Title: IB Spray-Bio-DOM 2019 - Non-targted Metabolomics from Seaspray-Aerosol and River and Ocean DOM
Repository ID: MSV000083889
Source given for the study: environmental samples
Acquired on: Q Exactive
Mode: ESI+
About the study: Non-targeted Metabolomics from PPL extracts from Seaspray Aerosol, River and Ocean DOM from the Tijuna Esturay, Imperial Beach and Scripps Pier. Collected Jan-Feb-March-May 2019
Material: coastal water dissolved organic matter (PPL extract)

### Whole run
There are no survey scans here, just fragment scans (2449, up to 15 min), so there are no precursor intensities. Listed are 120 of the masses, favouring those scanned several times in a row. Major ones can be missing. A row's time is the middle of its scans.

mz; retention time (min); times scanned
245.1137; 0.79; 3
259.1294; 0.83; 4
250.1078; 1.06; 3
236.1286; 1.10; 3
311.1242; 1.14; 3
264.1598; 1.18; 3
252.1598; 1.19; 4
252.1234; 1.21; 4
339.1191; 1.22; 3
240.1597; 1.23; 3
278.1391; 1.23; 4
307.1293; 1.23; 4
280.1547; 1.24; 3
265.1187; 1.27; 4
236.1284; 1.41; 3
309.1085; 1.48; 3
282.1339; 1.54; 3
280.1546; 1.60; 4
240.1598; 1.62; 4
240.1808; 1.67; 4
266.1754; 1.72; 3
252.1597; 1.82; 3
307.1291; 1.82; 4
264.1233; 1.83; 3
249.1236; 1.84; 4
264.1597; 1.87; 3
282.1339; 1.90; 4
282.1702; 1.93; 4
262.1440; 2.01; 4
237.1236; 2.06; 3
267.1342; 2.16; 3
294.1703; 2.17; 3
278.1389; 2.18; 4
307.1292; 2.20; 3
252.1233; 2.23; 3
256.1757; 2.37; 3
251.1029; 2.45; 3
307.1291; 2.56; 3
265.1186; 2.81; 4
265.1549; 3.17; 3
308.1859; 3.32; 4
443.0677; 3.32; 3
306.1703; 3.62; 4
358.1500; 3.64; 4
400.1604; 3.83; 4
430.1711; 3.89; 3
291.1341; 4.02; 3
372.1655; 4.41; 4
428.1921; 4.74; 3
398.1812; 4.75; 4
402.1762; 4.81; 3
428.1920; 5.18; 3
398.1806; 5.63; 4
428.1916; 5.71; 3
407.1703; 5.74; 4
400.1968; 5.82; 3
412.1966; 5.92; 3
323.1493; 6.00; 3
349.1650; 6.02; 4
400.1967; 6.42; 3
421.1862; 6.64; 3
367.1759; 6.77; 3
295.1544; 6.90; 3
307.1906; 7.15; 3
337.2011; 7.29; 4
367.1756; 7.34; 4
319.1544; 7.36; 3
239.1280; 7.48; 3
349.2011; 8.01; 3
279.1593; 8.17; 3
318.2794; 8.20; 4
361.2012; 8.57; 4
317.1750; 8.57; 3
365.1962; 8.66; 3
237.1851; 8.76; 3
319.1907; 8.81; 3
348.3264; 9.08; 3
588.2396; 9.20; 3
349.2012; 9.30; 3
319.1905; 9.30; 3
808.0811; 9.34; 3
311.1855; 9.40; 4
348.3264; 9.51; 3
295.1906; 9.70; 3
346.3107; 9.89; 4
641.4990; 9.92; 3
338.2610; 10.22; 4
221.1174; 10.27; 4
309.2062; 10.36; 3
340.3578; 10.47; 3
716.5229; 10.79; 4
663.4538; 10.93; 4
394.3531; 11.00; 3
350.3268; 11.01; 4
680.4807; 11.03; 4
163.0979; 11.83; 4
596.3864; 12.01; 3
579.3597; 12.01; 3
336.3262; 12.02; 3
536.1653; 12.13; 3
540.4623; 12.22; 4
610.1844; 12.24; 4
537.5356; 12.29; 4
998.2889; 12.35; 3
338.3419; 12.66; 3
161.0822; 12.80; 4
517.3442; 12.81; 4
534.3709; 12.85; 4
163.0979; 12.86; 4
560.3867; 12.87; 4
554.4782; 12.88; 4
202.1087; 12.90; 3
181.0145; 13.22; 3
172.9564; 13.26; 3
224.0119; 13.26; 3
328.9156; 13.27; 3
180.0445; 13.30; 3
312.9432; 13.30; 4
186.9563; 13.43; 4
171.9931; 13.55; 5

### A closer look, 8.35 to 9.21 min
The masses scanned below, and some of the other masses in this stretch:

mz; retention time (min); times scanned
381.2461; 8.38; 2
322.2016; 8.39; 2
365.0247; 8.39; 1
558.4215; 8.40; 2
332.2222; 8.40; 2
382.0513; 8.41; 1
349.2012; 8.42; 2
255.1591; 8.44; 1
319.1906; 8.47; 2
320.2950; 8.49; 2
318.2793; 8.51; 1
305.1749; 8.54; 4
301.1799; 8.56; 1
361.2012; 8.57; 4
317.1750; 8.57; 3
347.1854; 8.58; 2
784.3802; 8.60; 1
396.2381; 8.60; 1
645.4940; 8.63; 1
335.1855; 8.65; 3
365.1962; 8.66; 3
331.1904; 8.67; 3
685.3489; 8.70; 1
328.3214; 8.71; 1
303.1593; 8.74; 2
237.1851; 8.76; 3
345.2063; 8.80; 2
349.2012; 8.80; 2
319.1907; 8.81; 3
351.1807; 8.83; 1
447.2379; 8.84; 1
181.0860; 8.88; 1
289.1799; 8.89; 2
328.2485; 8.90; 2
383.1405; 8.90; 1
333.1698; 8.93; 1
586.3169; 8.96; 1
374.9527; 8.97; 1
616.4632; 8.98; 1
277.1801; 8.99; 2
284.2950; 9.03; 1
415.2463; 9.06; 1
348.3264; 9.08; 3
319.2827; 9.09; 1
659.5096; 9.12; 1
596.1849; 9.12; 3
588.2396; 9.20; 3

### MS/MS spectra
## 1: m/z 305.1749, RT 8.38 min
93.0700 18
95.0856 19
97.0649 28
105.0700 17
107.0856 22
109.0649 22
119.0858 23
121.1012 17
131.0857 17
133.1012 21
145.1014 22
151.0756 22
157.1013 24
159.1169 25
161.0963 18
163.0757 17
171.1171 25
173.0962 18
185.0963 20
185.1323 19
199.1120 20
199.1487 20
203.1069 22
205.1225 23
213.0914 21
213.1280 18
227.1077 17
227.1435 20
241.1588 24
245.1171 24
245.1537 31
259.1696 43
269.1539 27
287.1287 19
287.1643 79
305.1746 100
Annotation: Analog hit: parthenolide | C=C1C(=O)OC2C1CCC(C)=CCCC1(C)OC21 | [M+H]+ | delta +56.0262 | +C3H4O. Likely C18H24O4, observed as [M+H]+. The formula is firmer than the structure.
Peak assignments: 93.0700 C7H9+ | 95.0856 C7H11+ | 105.0700 C8H9+ | 107.0856 C8H11+ | 109.0649 C7H9O+ | 119.0858 C9H11+ | 121.1012 C9H13+ | 131.0857 C10H11+ | 133.1012 C10H13+ | 145.1014 C11H13+ | 151.0756 C9H11O2+ | 157.1013 C12H13+ | 159.1169 C12H15+ | 161.0963 C11H13O+ | 171.1171 C13H15+ | 173.0962 C12H13O+ | 185.0963 C13H13O+ | 185.1323 C14H17+ | 199.1120 C14H15O+ | 203.1069 C13H15O2+ | 213.1280 C15H17O+ (loss of C3H8O3) | 227.1077 C15H15O2+ | 227.1435 C16H19O+ (loss of C2H6O3) | 241.1588 C17H21O+ (loss of CH2O2 + H2O) | 245.1171 C15H17O3+ (loss of C3H8O) | 245.1537 C16H21O2+ (loss of C2H4O2) | 259.1696 C17H23O2+ (loss of CH2O2) | 269.1539 C18H21O2+ (loss of 2 H2O) | 287.1643 C18H23O3+ (loss of H2O) | 305.1746 precursor

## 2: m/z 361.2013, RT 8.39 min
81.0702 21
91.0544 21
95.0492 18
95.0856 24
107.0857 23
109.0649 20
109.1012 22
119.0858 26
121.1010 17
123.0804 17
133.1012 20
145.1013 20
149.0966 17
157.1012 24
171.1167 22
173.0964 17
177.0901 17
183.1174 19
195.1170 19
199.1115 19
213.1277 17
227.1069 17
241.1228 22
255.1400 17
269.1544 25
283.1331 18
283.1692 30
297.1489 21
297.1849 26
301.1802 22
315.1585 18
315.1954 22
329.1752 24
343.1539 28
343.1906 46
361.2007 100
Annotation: The ion is C21H29O5+.
Peak assignments: 81.0702 C6H9+ | 91.0544 C7H7+ | 95.0492 C6H7O+ | 95.0856 C7H11+ | 107.0857 C8H11+ | 109.0649 C7H9O+ | 109.1012 C8H13+ | 119.0858 C9H11+ | 121.1010 C9H13+ | 123.0804 C8H11O+ | 133.1012 C10H13+ | 145.1013 C11H13+ | 149.0966 C10H13O+ | 157.1012 C12H13+ | 171.1167 C13H15+ | 173.0964 C12H13O+ | 183.1174 C14H15+ | 195.1170 C15H15+ | 199.1115 C14H15O+ | 213.1277 C15H17O+ | 227.1069 C15H15O2+ | 241.1228 C16H17O2+ | 269.1544 C18H21O2+ (loss of C3H8O3) | 283.1331 C18H19O3+ | 283.1692 C19H23O2+ (loss of C2H6O3) | 297.1489 C19H21O3+ | 297.1849 C20H25O2+ (loss of CH2O2 + H2O) | 301.1802 C19H25O3+ (loss of C2H4O2) | 315.1585 C19H23O4+ (loss of C2H6O) | 315.1954 C20H27O3+ (loss of CH2O2) | 329.1752 C20H25O4+ (loss of CH4O) | 343.1906 C21H27O4+ (loss of H2O) | 361.2007 precursor

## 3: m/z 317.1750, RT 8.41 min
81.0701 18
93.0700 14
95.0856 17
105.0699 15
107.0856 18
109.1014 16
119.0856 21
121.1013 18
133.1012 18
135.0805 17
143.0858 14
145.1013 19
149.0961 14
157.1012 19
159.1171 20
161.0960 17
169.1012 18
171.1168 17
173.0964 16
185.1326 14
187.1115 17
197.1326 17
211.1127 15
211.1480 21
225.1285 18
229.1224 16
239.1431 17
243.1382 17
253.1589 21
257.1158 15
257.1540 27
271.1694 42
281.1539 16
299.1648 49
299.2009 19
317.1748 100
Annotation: The ion is C19H25O4+.
Peak assignments: 81.0701 C6H9+ | 93.0700 C7H9+ | 95.0856 C7H11+ | 105.0699 C8H9+ | 107.0856 C8H11+ | 109.1014 C8H13+ | 119.0856 C9H11+ | 121.1013 C9H13+ | 133.1012 C10H13+ | 135.0805 C9H11O+ | 143.0858 C11H11+ | 145.1013 C11H13+ | 149.0961 C10H13O+ | 157.1012 C12H13+ | 159.1171 C12H15+ | 161.0960 C11H13O+ | 169.1012 C13H13+ | 171.1168 C13H15+ | 173.0964 C12H13O+ | 185.1326 C14H17+ | 187.1115 C13H15O+ | 197.1326 C15H17+ | 211.1127 C15H15O+ | 211.1480 C16H19+ | 225.1285 C16H17O+ (loss of C3H8O3) | 229.1224 C15H17O2+ (loss of C4H8O2) | 239.1431 C17H19O+ (loss of C2H6O3) | 243.1382 C16H19O2+ (loss of C3H6O2) | 253.1589 C18H21O+ (loss of CH2O2 + H2O) | 257.1540 C17H21O2+ (loss of C2H4O2) | 271.1694 C18H23O2+ (loss of CH2O2) | 281.1539 C19H21O2+ (loss of 2 H2O) | 299.1648 C19H23O3+ (loss of H2O) | 317.1748 precursor

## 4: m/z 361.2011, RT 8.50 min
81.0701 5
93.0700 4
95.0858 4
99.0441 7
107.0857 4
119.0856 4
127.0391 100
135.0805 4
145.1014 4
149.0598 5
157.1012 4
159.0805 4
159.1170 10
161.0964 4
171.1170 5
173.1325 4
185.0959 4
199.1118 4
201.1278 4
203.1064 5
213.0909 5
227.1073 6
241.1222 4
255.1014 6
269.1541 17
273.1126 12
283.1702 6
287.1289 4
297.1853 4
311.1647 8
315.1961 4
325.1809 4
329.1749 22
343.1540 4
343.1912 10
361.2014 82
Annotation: C21H29O5+; most likely C21H28O5 as [M+H]+. No structure assigned.
Peak assignments: 81.0701 C6H9+ | 93.0700 C7H9+ | 95.0858 C7H11+ | 99.0441 C5H7O2+ | 119.0856 C9H11+ | 127.0391 C6H7O3+ | 135.0805 C9H11O+ | 149.0598 C9H9O2+ | 157.1012 C12H13+ | 159.1170 C12H15+ | 161.0964 C11H13O+ | 171.1170 C13H15+ | 173.1325 C13H17+ | 203.1064 C13H15O2+ | 213.0909 C14H13O2+ | 227.1073 C15H15O2+ | 269.1541 C18H21O2+ (loss of C3H8O3) | 273.1126 C16H17O4+ (loss of C5H12O) | 283.1702 C19H23O2+ (loss of C2H6O3) | 287.1289 C17H19O4+ (loss of C4H10O) | 297.1853 C20H25O2+ (loss of CH2O2 + H2O) | 311.1647 C20H23O3+ | 329.1749 C20H25O4+ (loss of CH4O) | 343.1912 C21H27O4+ (loss of H2O) | 361.2014 precursor

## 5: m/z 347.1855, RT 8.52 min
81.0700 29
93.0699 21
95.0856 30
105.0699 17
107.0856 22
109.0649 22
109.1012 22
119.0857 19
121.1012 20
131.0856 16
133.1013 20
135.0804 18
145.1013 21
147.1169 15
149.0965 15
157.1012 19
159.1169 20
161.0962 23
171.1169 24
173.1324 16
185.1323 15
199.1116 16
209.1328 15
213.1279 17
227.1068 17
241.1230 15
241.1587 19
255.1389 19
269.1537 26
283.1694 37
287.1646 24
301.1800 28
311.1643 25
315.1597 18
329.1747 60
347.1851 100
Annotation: The ion is C20H27O5+.
Peak assignments: 81.0700 C6H9+ | 93.0699 C7H9+ | 95.0856 C7H11+ | 105.0699 C8H9+ | 107.0856 C8H11+ | 109.0649 C7H9O+ | 109.1012 C8H13+ | 119.0857 C9H11+ | 121.1012 C9H13+ | 131.0856 C10H11+ | 133.1013 C10H13+ | 135.0804 C9H11O+ | 145.1013 C11H13+ | 147.1169 C11H15+ | 149.0965 C10H13O+ | 157.1012 C12H13+ | 159.1169 C12H15+ | 161.0962 C11H13O+ | 171.1169 C13H15+ | 173.1324 C13H17+ | 185.1323 C14H17+ | 199.1116 C14H15O+ | 209.1328 C16H17+ | 213.1279 C15H17O+ | 227.1068 C15H15O2+ | 241.1230 C16H17O2+ | 241.1587 C17H21O+ | 255.1389 C17H19O2+ (loss of C3H8O3) | 269.1537 C18H21O2+ (loss of C2H6O3) | 283.1694 C19H23O2+ (loss of CH2O2 + H2O) | 287.1646 C18H23O3+ (loss of C2H4O2) | 301.1800 C19H25O3+ (loss of CH2O2) | 311.1643 C20H23O3+ (loss of 2 H2O) | 315.1597 C19H23O4+ (loss of CH4O) | 329.1747 C20H25O4+ (loss of H2O) | 347.1851 precursor

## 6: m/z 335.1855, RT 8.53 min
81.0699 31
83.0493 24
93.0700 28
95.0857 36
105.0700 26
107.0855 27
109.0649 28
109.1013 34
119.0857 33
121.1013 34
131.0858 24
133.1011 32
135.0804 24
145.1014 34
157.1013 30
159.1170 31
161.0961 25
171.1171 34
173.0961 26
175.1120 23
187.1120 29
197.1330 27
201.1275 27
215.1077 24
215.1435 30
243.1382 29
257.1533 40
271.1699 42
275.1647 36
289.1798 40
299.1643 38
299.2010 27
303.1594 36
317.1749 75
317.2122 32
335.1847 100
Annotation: The ion is C19H27O5+.
Peak assignments: 81.0699 C6H9+ | 83.0493 C5H7O+ | 93.0700 C7H9+ | 95.0857 C7H11+ | 105.0700 C8H9+ | 107.0855 C8H11+ | 109.0649 C7H9O+ | 109.1013 C8H13+ | 119.0857 C9H11+ | 121.1013 C9H13+ | 131.0858 C10H11+ | 133.1011 C10H13+ | 135.0804 C9H11O+ | 145.1014 C11H13+ | 157.1013 C12H13+ | 159.1170 C12H15+ | 161.0961 C11H13O+ | 171.1171 C13H15+ | 173.0961 C12H13O+ | 175.1120 C12H15O+ | 187.1120 C13H15O+ | 197.1330 C15H17+ | 201.1275 C14H17O+ | 215.1077 C14H15O2+ | 215.1435 C15H19O+ | 243.1382 C16H19O2+ (loss of C3H8O3) | 257.1533 C17H21O2+ (loss of C2H6O3) | 271.1699 C18H23O2+ (loss of CH2O2 + H2O) | 275.1647 C17H23O3+ (loss of C2H4O2) | 289.1798 C18H25O3+ (loss of CH2O2) | 299.1643 C19H23O3+ (loss of 2 H2O) | 303.1594 C18H23O4+ (loss of CH4O) | 317.1749 C19H25O4+ (loss of H2O) | 335.1847 precursor

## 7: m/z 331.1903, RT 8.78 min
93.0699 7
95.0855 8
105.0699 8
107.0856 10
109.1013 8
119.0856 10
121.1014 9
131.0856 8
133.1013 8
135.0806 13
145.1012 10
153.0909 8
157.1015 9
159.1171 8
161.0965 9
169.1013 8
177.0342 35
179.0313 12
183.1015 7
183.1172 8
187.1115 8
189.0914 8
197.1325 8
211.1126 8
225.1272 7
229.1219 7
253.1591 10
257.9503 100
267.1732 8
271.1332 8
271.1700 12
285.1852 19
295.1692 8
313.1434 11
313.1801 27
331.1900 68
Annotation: The ion is C20H27O4+. Possibly formed in the source.

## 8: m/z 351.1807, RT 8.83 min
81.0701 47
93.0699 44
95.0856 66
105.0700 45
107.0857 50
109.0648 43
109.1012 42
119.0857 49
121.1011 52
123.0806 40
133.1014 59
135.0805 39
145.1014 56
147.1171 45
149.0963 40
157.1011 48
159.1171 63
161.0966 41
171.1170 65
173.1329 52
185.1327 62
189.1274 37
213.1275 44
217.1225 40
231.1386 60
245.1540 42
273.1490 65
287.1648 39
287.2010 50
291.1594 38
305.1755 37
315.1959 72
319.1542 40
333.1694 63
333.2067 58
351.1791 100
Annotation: The ion is C19H27O6+.
Peak assignments: 81.0701 C6H9+ | 93.0699 C7H9+ | 95.0856 C7H11+ | 105.0700 C8H9+ | 107.0857 C8H11+ | 109.0648 C7H9O+ | 109.1012 C8H13+ | 119.0857 C9H11+ | 121.1011 C9H13+ | 123.0806 C8H11O+ | 133.1014 C10H13+ | 135.0805 C9H11O+ | 145.1014 C11H13+ | 147.1171 C11H15+ | 149.0963 C10H13O+ | 157.1011 C12H13+ | 159.1171 C12H15+ | 161.0966 C11H13O+ | 171.1170 C13H15+ | 173.1329 C13H17+ | 185.1327 C14H17+ | 189.1274 C13H17O+ | 213.1275 C15H17O+ | 217.1225 C14H17O2+ | 231.1386 C15H19O2+ | 245.1540 C16H21O2+ | 273.1490 C17H21O3+ (loss of C2H6O3) | 287.1648 C18H23O3+ (loss of CH2O2 + H2O) | 291.1594 C17H23O4+ (loss of C2H4O2) | 305.1755 C18H25O4+ (loss of CH2O2) | 319.1542 C18H23O5+ (loss of CH4O) | 333.1694 C19H25O5+ (loss of H2O) | 351.1791 precursor

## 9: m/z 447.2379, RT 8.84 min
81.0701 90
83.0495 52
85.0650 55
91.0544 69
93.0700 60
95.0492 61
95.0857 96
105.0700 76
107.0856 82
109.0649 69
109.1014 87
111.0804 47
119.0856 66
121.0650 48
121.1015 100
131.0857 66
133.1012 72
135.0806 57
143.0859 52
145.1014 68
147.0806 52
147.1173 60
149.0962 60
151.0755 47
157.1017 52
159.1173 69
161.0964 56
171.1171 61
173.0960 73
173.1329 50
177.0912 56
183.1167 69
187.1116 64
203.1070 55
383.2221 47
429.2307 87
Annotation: Tentatively Atranone B, COC1=C(C(C)C)C2CC=C(C)C3OC(C)(O)C4C(=O)OC(=C(C)CCC2(C)OC1=O)C34 or a related isomer (C25H34O7, [M+H]+).
Possible structures for C25H34O7 [M+H]+ (probability): Atranone B, COC1=C(C(C)C)C2CC=C(C)C3OC(C)(O)C4C(=O)OC(=C(C)CCC2(C)OC1=O)C34 (0.50) | Atranone U, COC1(C)OC2C(C)=CCC3=C(C(C)C)C(O)C(=O)OC3(C)CCC(C)=C3OC(=O)C1C32 (0.06) | not listed (0.44)
Peak assignments: 81.0701 C6H9+ | 83.0495 C5H7O+ | 85.0650 C5H9O+ | 91.0544 C7H7+ | 93.0700 C7H9+ | 95.0492 C6H7O+ | 95.0857 C7H11+ | 105.0700 C8H9+ | 107.0856 C8H11+ | 109.0649 C7H9O+ | 109.1014 C8H13+ | 111.0804 C7H11O+ | 119.0856 C9H11+ | 121.0650 C8H9O+ | 121.1015 C9H13+ | 131.0857 C10H11+ | 133.1012 C10H13+ | 135.0806 C9H11O+ | 143.0859 C11H11+ | 145.1014 C11H13+ | 147.0806 C10H11O+ | 147.1173 C11H15+ | 149.0962 C10H13O+ | 151.0755 C9H11O2+ | 157.1017 C12H13+ | 159.1173 C12H15+ | 161.0964 C11H13O+ | 171.1171 C13H15+ | 173.0960 C12H13O+ | 173.1329 C13H17+ | 177.0912 C11H13O2+ | 183.1167 C14H15+ | 187.1116 C13H15O+ | 203.1070 C13H15O2+ | 383.2221 C24H31O4+ (loss of CH2O2 + H2O)

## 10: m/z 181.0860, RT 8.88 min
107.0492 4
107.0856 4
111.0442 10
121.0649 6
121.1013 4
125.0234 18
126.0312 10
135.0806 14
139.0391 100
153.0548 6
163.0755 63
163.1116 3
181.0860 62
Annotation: C10H13O3+; most likely C10H12O3 as [M+H]+. No structure assigned.
Peak assignments: 107.0492 C7H7O+ (loss of C3H6O2) | 111.0442 C6H7O2+ (loss of C4H6O) | 121.0649 C8H9O+ (loss of C2H4O2) | 125.0234 C6H5O3+ (loss of C4H8) | 135.0806 C9H11O+ (loss of CH2O2) | 139.0391 C7H7O3+ (loss of C3H6) | 153.0548 C8H9O3+ (loss of C2H4) | 163.0755 C10H11O2+ (loss of H2O) | 181.0860 precursor

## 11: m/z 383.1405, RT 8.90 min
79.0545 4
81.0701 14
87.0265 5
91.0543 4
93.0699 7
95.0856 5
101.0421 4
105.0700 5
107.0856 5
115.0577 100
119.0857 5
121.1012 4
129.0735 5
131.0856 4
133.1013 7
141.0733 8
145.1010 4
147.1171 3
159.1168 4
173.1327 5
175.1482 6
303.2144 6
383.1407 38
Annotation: By mass alone: 133.1013 C10H13+, 119.0857 C9H11+, 107.0856 C8H11+, 95.0856 C7H11+, 93.0699 C7H9+, 81.0701 C6H9+. Formula: undetermined. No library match.

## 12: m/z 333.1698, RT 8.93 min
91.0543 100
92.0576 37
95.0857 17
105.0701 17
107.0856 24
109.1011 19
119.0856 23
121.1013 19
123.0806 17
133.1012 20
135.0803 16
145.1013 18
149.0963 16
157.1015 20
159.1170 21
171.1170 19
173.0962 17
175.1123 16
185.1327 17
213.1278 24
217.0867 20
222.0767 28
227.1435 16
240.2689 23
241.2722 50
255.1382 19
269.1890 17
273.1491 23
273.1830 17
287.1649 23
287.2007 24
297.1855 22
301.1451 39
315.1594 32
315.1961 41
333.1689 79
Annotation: The ion is C19H25O5+. This scan alone may not settle the call.
Peak assignments: 91.0543 C7H7+ | 95.0857 C7H11+ | 105.0701 C8H9+ | 107.0856 C8H11+ | 109.1011 C8H13+ | 119.0856 C9H11+ | 121.1013 C9H13+ | 123.0806 C8H11O+ | 133.1012 C10H13+ | 135.0803 C9H11O+ | 145.1013 C11H13+ | 149.0963 C10H13O+ | 157.1015 C12H13+ | 159.1170 C12H15+ | 171.1170 C13H15+ | 173.0962 C12H13O+ | 175.1123 C12H15O+ | 185.1327 C14H17+ | 213.1278 C15H17O+ | 217.0867 C13H13O3+ | 227.1435 C16H19O+ | 255.1382 C17H19O2+ (loss of C2H6O3) | 273.1491 C17H21O3+ (loss of C2H4O2) | 287.1649 C18H23O3+ (loss of CH2O2) | 315.1594 C19H23O4+ (loss of H2O) | 333.1689 precursor

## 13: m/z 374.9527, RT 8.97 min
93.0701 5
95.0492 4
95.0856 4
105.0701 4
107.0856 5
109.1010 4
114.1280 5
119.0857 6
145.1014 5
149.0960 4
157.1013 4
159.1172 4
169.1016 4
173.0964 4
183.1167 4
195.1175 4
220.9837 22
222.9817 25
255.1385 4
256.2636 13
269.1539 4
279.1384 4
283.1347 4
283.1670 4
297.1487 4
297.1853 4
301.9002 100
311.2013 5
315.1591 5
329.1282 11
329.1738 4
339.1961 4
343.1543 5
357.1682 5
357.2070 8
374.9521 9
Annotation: By mass alone: 145.1014 C11H13+, 119.0857 C9H11+, 114.1280 C7H16N+. Candidate ion formulas, none certain: C16H9BrClN2O2+, score 0.26. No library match.

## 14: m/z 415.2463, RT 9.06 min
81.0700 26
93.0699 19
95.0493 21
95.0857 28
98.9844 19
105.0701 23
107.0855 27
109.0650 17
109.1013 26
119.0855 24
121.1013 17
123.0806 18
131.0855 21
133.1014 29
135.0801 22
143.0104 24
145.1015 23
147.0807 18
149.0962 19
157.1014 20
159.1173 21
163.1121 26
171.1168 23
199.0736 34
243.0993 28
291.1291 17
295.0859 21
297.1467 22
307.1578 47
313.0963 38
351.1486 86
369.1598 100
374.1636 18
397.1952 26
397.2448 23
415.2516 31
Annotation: The ion is C18H40O8P+. This scan alone may not settle the call.
Peak assignments: 81.0700 C6H9+ | 93.0699 C7H9+ | 95.0493 C6H7O+ | 95.0857 C7H11+ | 98.9844 H4O4P+ | 105.0701 C8H9+ | 107.0855 C8H11+ | 109.0650 C7H9O+ | 109.1013 C8H13+ | 119.0855 C9H11+ | 121.1013 C9H13+ | 123.0806 C8H11O+ | 131.0855 C10H11+ | 133.1014 C10H13+ | 135.0801 C9H11O+ | 143.0104 C2H8O5P+ | 145.1015 C11H13+ | 147.0807 C10H11O+ | 149.0962 C10H13O+ | 157.1014 C12H13+ | 159.1173 C12H15+ | 163.1121 C11H15O+ | 171.1168 C13H15+ | 199.0736 C6H16O5P+ | 243.0993 C8H20O6P+ | 297.1467 C12H26O6P+

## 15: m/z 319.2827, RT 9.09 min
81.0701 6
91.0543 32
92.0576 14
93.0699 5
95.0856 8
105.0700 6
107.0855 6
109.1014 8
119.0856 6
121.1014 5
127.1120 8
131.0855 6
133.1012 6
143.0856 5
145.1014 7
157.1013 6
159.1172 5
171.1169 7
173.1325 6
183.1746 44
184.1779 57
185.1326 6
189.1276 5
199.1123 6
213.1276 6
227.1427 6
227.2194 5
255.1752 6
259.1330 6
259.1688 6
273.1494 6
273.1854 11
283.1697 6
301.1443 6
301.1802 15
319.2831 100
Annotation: Best ion formula, uncertain: C21H36NO+. What was isolated is the M+1 isotope of that ion.

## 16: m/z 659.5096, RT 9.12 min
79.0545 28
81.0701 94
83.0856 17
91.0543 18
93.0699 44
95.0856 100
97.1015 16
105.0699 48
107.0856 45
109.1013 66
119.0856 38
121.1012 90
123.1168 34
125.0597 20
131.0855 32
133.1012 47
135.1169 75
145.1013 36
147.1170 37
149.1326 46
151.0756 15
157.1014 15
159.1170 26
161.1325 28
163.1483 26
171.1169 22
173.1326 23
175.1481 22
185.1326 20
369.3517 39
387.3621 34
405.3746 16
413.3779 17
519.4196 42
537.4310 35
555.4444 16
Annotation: By mass alone: 173.1326 C13H17+, 171.1169 C13H15+, 163.1483 C12H19+, 161.1325 C12H17+, 159.1170 C12H15+, 157.1014 C12H13+, 151.0756 C9H11O2+, 149.1326 C11H17+, 147.1170 C11H15+, 145.1013 C11H13+, 135.1169 C10H15+, 133.1012 C10H13+, 131.0855 C10H11+, 125.0597 C7H9O2+, 123.1168 C9H15+, 121.1012 C9H13+, 119.0856 C9H11+, 109.1013 C8H13+, 107.0856 C8H11+, 105.0699 C8H9+, 97.1015 C7H13+, 95.0856 C7H11+, 93.0699 C7H9+, 91.0543 C7H7+, 83.0856 C6H11+, 81.0701 C6H9+, 79.0545 C6H7+. Commonly read as 91.0543 (benzyl or tropylium), though other structures fit. Formula: undetermined. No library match.

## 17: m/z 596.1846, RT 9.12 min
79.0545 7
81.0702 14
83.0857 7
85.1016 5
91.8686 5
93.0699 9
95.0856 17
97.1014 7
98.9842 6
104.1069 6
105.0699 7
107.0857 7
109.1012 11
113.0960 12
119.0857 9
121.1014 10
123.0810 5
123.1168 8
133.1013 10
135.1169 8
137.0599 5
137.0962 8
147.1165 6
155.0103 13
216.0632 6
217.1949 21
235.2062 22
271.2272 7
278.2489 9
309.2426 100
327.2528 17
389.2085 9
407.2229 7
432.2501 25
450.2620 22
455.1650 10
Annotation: Precursor loses C2H8NO4P to 455.1650. By mass alone: 137.0962 C9H13O+, 137.0599 C8H9O2+, 135.1169 C10H15+, 133.1013 C10H13+, 123.1168 C9H15+, 123.0810 C8H11O+, 121.1014 C9H13+, 119.0857 C9H11+, 113.0960 C7H13O+, 109.1012 C8H13+, 107.0857 C8H11+, 105.0699 C8H9+, 104.1069 C5H14NO+, 97.1014 C7H13+, 95.0856 C7H11+, 93.0699 C7H9+, 85.1016 C6H13+, 83.0857 C6H11+, 81.0702 C6H9+, 79.0545 C6H7+. Formula: undetermined. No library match.

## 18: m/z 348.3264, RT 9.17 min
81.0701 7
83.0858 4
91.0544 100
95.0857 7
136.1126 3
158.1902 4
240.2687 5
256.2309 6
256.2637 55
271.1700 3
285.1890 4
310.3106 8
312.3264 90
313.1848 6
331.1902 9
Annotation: Candidate ion formulas, none certain: C23H42NO+, score 0.86. Top candidate: [M+H]+ of C23H41NO. Under C23H42NO+: assigned ions: 310.3106 C20H40NO+, 256.2637 C16H34NO+, 240.2687 C16H34N+, 158.1902 C10H24N+, 95.0857 C7H11+, 91.0544 C7H7+, 83.0858 C6H11+, 81.0701 C6H9+. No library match.

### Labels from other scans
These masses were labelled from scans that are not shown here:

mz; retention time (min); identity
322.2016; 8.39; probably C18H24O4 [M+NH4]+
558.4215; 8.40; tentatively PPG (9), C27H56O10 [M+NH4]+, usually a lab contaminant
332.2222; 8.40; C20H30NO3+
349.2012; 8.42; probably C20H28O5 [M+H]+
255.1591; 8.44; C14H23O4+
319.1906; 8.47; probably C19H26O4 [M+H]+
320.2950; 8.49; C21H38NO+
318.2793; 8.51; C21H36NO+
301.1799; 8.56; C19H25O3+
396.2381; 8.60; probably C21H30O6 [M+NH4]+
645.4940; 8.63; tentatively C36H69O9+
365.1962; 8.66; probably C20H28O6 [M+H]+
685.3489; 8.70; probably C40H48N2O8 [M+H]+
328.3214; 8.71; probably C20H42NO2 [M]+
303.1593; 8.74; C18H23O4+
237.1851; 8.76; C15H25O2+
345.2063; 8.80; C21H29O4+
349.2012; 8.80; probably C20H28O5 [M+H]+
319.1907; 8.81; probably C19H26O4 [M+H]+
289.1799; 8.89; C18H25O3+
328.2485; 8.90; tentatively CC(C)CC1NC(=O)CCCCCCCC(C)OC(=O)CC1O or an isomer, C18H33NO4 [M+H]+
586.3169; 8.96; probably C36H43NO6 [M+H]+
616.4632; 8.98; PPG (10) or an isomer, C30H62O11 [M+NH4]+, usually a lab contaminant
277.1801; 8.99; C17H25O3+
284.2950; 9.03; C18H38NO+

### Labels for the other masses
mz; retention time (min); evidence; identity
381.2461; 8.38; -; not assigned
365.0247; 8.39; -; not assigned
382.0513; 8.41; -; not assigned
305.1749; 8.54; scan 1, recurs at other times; probably C18H24O4 [M+H]+ (perhaps background, or a peak's tail)
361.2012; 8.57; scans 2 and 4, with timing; probably [M+H-H2O]+ of the molecule that gives 396.2381 (C21H30O6)
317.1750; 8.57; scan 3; C19H25O4+
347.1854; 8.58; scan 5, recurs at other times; C20H27O5+ (perhaps background, or a peak's tail)
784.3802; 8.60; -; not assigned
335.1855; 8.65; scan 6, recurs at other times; C19H27O5+ (perhaps background, or a peak's tail)
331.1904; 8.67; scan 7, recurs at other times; probably C20H27O4+ (perhaps background, or a peak's tail)
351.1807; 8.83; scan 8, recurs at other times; C19H27O6+ (perhaps background, or a peak's tail)
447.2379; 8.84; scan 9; tentatively Atranone B or an isomer, C25H34O7 [M+H]+
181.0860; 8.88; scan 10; probably C10H12O3 [M+H]+
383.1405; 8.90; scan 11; not assigned
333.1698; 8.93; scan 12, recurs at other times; probably C19H25O5+ (perhaps background, or a peak's tail)
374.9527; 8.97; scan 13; not assigned
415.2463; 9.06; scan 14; probably C18H40O8P+
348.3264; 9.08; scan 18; not assigned
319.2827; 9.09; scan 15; perhaps an isotope peak of C21H36NO+
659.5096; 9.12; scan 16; not assigned
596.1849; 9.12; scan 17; not assigned
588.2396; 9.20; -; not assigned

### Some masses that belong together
- At 8.60 min, 2 masses probably come from one molecule, C21H30O6: 396.2381 [M+NH4]+ and 361.2012 [M+H-H2O]+.